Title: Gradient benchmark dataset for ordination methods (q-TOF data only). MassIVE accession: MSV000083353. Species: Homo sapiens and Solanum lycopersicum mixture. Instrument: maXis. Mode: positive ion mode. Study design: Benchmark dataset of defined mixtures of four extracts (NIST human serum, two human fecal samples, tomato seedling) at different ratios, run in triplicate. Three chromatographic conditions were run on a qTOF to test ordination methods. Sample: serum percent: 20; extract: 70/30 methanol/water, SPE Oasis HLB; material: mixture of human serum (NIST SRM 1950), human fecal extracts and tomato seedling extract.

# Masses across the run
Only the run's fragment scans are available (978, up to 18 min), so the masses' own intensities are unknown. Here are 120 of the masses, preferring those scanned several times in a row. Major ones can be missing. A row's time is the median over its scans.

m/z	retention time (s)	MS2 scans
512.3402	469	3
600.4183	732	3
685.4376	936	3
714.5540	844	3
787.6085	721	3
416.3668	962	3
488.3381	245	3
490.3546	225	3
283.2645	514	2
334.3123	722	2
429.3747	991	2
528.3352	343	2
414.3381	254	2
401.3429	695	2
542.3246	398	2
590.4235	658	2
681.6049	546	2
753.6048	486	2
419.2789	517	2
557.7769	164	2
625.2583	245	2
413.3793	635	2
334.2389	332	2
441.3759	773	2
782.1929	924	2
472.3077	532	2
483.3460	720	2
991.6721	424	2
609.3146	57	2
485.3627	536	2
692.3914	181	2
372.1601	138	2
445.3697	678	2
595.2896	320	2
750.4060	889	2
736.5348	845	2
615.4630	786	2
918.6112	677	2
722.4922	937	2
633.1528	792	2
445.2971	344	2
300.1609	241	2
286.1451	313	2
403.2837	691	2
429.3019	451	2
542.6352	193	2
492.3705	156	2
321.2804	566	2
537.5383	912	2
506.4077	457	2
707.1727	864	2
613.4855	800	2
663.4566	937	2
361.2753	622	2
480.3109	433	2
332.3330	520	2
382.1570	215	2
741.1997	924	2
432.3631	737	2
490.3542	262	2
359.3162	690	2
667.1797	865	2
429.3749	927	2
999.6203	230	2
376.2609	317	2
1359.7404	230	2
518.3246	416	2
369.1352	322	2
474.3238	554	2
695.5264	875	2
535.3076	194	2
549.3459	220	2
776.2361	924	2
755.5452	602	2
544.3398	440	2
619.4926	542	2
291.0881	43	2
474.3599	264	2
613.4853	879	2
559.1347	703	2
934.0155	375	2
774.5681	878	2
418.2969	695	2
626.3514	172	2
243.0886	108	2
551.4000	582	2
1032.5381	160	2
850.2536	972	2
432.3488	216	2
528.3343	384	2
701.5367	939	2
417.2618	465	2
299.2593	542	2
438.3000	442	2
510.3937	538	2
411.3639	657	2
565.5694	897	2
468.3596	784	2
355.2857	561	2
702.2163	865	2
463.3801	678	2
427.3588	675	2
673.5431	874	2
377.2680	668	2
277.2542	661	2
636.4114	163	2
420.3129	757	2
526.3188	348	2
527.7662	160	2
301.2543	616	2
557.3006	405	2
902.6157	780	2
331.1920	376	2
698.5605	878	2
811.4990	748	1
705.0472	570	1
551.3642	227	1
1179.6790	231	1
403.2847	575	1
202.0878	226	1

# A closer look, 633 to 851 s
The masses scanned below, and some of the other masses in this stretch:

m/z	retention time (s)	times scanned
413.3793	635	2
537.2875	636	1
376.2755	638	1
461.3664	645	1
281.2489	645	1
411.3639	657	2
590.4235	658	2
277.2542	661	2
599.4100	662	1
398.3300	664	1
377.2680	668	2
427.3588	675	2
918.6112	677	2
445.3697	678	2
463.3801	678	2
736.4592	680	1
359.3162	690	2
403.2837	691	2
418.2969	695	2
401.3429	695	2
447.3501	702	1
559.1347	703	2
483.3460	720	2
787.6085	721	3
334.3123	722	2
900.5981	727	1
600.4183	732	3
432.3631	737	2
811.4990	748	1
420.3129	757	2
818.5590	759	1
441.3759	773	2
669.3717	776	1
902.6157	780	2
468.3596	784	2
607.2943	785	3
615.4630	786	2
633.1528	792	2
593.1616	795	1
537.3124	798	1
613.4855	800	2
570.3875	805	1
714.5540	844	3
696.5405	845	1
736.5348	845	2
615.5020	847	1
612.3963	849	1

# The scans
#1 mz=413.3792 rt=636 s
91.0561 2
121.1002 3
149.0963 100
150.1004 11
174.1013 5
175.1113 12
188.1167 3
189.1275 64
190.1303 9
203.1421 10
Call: [M+H-H2O]+ of C29H50O2; probably alpha-Tocopherol, Cc1c(C)c2c(c(C)c1O)CCC(C)(CCCC(C)CCCC(C)CCCC(C)C)O2 or a near isomer. This scan alone may not settle the call. Confidence 0.87.
Annotated peaks: 149.0963 C10H13O+; 175.1113 C12H15O+; 189.1275 C13H17O+

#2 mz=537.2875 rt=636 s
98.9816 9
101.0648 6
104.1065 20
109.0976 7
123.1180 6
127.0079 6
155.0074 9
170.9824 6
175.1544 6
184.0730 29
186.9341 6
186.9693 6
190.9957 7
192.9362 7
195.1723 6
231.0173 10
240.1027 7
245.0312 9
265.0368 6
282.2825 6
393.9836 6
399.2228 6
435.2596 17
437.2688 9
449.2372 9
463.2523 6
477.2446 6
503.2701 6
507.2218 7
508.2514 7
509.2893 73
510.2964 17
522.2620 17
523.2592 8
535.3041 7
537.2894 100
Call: Precursor loses CO to 509.2893. By mass alone: 104.1065 C5H14NO+. Possible markers: 104.1065 (choline).

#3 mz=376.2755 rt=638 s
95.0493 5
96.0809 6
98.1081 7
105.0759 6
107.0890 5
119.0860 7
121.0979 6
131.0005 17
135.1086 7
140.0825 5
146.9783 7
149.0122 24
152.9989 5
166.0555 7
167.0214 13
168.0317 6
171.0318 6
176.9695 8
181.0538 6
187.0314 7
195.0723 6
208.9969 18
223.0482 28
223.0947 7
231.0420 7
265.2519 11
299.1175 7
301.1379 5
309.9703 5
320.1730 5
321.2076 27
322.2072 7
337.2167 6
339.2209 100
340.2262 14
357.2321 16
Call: By mass alone: 119.0860 C9H11+, 96.0809 C6H10N+.

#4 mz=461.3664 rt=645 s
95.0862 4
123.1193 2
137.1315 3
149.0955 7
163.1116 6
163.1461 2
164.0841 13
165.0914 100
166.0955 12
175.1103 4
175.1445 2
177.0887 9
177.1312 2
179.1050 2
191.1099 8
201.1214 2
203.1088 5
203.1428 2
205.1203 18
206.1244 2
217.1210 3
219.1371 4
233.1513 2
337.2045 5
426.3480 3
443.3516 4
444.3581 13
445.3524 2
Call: Tentatively 13'-carboxy-alpha-tocopherol, Cc1c(C)c2c(c(C)c1O)CCC(C)(CCCC(C)CCCC(C)CCCC(C)C(=O)O)O2 or a related isomer (C29H48O4, [M+H]+). Confidence 0.51. Class: Prenol lipids. This scan alone may not settle the call.
Annotated peaks: 149.0955 C10H13O+; 163.1116 C11H15O+; 164.0841 C10H12O2+•; 165.0914 C10H13O2+; 444.3581 C29H48O3+•

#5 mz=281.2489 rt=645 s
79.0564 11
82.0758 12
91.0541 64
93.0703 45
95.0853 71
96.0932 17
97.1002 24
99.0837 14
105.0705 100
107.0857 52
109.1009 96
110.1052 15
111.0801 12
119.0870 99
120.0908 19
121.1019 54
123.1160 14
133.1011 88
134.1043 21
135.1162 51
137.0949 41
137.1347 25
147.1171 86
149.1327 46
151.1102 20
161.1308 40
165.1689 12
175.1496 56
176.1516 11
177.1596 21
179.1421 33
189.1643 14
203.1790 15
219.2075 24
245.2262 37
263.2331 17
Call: C18H33O2+; most likely C18H32O2 as [M+H]+. No structure assigned. Confidence 0.81.
Annotated peaks: 91.0541 C7H7+; 93.0703 C7H9+; 95.0853 C7H11+; 105.0705 C8H9+; 107.0857 C8H11+; 109.1009 C8H13+; 111.0801 C7H11O+; 121.1019 C9H13+; 133.1011 C10H13+; 135.1162 C10H15+; 147.1171 C11H15+; 149.1327 C11H17+; 203.1790 C15H23+; 245.2262 C18H29+ (loss of 2 H2O)

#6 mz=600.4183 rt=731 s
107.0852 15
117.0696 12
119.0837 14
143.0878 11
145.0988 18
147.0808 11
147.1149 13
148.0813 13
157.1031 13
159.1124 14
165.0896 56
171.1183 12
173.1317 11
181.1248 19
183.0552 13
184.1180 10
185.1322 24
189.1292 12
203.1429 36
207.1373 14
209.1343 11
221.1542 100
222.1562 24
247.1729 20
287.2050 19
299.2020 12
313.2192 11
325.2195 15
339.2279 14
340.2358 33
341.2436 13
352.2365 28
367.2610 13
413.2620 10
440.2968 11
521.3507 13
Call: By mass alone: 117.0696 C9H9+, 107.0852 C8H11+.

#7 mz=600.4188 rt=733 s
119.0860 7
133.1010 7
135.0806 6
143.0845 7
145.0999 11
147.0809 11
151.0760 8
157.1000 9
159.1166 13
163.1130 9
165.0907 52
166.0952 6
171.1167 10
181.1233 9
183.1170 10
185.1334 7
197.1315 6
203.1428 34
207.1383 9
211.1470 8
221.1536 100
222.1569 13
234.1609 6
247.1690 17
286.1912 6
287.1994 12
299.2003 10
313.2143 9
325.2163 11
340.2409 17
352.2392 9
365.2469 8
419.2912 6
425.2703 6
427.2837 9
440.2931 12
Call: By mass alone: 171.1167 C13H15+, 159.1166 C12H15+, 133.1010 C10H13+, 119.0860 C9H11+.

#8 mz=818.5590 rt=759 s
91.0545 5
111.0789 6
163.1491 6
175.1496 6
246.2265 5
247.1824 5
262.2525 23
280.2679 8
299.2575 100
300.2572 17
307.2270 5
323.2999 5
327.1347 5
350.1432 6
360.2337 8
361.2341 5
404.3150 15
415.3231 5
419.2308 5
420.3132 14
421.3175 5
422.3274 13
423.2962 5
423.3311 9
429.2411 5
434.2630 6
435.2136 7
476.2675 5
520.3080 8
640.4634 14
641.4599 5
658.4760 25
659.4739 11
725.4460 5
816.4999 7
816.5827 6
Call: By mass alone: 163.1491 C12H19+, 91.0545 C7H7+.

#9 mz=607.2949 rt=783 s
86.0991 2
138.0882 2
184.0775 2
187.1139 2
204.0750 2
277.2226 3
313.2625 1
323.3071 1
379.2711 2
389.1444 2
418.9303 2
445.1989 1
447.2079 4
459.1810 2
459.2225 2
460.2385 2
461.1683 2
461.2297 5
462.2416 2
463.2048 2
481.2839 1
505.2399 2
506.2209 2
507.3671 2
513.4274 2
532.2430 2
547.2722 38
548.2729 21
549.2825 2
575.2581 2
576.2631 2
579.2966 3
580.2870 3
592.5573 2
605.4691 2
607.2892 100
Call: Ion formula probably C36H39N4O5+. This scan alone may not settle the call. Confidence 0.85.
Annotated peaks: 138.0882 C3H12N3O3+; 447.2079 C30H27N2O2+; 459.1810 C29H23N4O2+; 460.2385 C31H30N3O+; 461.1683 C33H21N2O+; 461.2297 C27H31N3O4+•; 547.2722 C34H35N4O3+ (loss of C2H4O2); 579.2966 C35H39N4O4+ (loss of CO); 607.2892 precursor

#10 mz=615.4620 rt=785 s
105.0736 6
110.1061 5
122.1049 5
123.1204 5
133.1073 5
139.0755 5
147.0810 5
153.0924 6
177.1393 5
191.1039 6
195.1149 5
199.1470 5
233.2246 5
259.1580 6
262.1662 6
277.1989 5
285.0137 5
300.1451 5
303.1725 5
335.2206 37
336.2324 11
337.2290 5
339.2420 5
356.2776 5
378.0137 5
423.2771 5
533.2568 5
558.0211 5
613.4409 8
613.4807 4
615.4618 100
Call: Ion formula probably C36H64NaO6+.

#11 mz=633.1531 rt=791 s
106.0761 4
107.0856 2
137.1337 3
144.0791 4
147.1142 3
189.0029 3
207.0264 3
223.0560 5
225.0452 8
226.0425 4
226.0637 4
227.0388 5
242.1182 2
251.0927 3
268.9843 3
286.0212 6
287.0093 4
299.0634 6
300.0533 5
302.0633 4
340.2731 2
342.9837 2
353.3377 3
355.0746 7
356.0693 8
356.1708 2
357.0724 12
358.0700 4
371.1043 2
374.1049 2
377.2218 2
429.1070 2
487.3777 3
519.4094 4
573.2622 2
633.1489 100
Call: By mass alone: 107.0856 C8H11+.

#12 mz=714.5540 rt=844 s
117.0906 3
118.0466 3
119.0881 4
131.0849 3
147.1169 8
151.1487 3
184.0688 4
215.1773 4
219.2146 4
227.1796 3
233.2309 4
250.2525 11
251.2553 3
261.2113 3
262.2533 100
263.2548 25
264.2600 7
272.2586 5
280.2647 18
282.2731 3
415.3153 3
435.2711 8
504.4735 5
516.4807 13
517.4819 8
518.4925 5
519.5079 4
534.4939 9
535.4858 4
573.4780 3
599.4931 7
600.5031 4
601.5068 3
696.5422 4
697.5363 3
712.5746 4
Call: C40H76NO9+; most likely C40H75NO9 as [M+H]+. No structure assigned. Confidence 0.95. Class: Sphingolipids.
Annotated peaks: 147.1169 C11H15+; 250.2525 C17H32N+; 262.2533 C18H32N+; 272.2586 C16H34NO2+; 280.2647 C18H34NO+; 516.4807 C34H62NO2+; 517.4819 C31H65O5+; 518.4925 C34H64NO2+; 535.4858 C38H63O+; 600.5031 C38H66NO4+; 696.5422 C40H74NO8+ (loss of H2O)

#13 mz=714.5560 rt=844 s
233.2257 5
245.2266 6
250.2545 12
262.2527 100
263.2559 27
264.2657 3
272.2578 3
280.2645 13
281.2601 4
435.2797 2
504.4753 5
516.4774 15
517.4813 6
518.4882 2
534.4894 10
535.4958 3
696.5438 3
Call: C40H76NO9+; most likely C40H75NO9 as [M+H]+. No structure assigned. Confidence 0.98.
Annotated peaks: 233.2257 C17H29+; 245.2266 C18H29+; 250.2545 C17H32N+; 262.2527 C18H32N+; 280.2645 C18H34NO+; 516.4774 C34H62NO2+; 534.4894 C34H64NO3+

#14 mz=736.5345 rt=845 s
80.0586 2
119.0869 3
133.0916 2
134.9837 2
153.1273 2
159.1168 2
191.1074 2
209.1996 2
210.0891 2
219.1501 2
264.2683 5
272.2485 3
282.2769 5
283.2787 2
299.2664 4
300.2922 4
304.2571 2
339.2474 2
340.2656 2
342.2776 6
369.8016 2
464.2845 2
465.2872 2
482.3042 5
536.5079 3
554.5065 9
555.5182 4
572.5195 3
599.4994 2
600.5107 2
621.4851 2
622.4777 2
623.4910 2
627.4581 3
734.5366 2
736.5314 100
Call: Elutes with scan 12, and the two masses fit one molecule, C40H75NO9, as [M+H]+ there and [M+Na]+ here. The ion is then C40H75NNaO9+.
Annotated peaks: 153.1273 C10H17O+; 159.1168 C12H15+; 191.1074 C12H15O2+; 264.2683 C18H34N+; 340.2656 C23H34NO+; 342.2776 C21H37NNaO+; 599.4994 C37H68NaO4+; 623.4910 C37H67O7+; 736.5314 precursor

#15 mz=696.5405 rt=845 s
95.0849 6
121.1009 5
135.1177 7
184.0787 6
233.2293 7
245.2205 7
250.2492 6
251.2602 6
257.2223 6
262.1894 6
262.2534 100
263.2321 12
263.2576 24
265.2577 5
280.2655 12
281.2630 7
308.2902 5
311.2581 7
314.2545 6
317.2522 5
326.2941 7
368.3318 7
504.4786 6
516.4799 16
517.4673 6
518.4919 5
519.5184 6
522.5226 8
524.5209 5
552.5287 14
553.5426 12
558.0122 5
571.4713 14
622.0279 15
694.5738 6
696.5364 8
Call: Likely the lipid HexCer 34:3;O2 (C40H73NO8, [M+H]+). Confidence 0.76.
Annotated peaks: 95.0849 C7H11+; 121.1009 C9H13+; 135.1177 C10H15+; 262.2534 C18H32N+; 280.2655 C18H34NO+; 311.2581 C19H35O3+; 368.3318 C26H42N+; 504.4786 C33H62NO2+; 516.4799 C34H62NO2+; 518.4919 C34H64NO2+; 522.5226 C34H68NO2+; 524.5209 C37H66N+; 552.5287 C39H68O+•; 571.4713 C37H63O4+; 696.5364 precursor

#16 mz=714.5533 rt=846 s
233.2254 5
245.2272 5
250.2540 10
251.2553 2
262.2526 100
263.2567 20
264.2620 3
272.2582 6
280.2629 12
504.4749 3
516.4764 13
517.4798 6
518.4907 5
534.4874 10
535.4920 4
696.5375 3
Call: C40H76NO9+; most likely C40H75NO9 as [M+H]+. No structure assigned. Confidence 0.99.
Annotated peaks: 245.2272 C18H29+; 250.2540 C17H32N+; 262.2526 C18H32N+; 272.2582 C16H34NO2+; 280.2629 C18H34NO+; 516.4764 C34H62NO2+; 534.4874 C34H64NO3+

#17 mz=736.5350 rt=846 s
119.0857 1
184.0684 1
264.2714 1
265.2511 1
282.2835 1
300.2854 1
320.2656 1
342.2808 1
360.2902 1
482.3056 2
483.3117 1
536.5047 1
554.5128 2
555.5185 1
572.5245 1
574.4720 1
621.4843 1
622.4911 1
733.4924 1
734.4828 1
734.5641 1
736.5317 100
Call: Comes out with scan 12, and together they fit one molecule, C40H75NO9, as [M+H]+ there and [M+Na]+ here. The ion is then C40H75NNaO9+.

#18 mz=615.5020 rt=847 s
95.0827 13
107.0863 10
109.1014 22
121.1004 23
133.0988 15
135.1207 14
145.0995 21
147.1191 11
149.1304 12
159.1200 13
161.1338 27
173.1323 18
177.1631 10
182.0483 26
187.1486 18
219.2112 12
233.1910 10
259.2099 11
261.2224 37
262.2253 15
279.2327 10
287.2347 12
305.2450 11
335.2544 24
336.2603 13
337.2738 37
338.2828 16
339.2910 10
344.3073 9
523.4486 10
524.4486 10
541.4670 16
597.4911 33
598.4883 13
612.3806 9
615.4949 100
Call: Precursor loses H2O to 597.4911. By mass alone: 173.1323 C13H17+, 109.1014 C8H13+, 107.0863 C8H11+.

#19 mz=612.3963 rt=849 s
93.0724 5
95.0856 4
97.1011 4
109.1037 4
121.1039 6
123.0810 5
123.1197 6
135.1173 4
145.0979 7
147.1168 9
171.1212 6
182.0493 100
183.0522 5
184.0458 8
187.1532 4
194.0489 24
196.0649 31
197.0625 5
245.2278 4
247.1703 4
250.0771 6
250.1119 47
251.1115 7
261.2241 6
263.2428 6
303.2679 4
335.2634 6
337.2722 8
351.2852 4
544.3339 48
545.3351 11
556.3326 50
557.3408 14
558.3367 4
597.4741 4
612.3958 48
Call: Precursor loses C4H8 to 556.3326, C5H8 to 544.3339. By mass alone: 147.1168 C11H15+, 123.0810 C8H11O+.

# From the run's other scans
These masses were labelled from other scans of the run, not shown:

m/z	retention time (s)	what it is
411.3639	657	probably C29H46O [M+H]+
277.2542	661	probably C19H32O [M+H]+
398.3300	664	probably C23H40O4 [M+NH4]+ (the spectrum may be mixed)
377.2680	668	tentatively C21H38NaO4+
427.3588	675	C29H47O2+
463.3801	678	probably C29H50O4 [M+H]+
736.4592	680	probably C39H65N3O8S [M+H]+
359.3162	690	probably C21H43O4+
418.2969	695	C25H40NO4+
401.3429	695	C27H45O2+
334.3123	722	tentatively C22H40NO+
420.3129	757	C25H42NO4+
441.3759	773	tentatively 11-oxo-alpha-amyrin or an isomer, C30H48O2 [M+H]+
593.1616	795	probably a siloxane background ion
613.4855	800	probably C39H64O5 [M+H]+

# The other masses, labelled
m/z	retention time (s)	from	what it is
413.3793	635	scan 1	likely alpha-Tocopherol or an isomer, C29H50O2 [M+H-H2O]+
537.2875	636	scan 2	unassigned
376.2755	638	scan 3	unassigned
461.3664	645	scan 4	tentatively 13'-carboxy-alpha-tocopherol or an isomer, C29H48O4 [M+H]+
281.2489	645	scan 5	probably C18H32O2 [M+H]+
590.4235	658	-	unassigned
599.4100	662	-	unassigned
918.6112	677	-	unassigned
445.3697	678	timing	probably [M+H-H2O]+ of the molecule that gives 463.3801 (C29H50O4)
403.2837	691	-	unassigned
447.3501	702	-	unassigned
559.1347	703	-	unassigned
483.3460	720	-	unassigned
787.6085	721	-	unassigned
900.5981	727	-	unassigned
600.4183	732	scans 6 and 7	unassigned
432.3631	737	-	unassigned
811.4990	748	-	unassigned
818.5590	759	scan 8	unassigned
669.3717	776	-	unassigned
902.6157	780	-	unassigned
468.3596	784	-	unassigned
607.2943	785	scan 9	tentatively C36H39N4O5+
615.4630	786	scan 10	tentatively C36H64NaO6+
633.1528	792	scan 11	unassigned
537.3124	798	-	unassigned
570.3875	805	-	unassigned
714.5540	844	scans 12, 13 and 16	probably C40H75NO9 [M+H]+
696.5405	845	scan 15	likely HexCer 34:3;O2, C40H73NO8 [M+H]+
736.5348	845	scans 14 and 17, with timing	probably [M+Na]+ of the molecule that gives 714.5540 (C40H75NO9)
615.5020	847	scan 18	unassigned
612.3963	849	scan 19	unassigned

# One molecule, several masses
- At 678 s, 2 masses probably come from one molecule, C29H50O4: 463.3801 [M+H]+ and 445.3697 [M+H-H2O]+.
- At 844 s, 2 masses probably come from one molecule, C40H75NO9: 714.5540 [M+H]+ and 736.5348 [M+Na]+.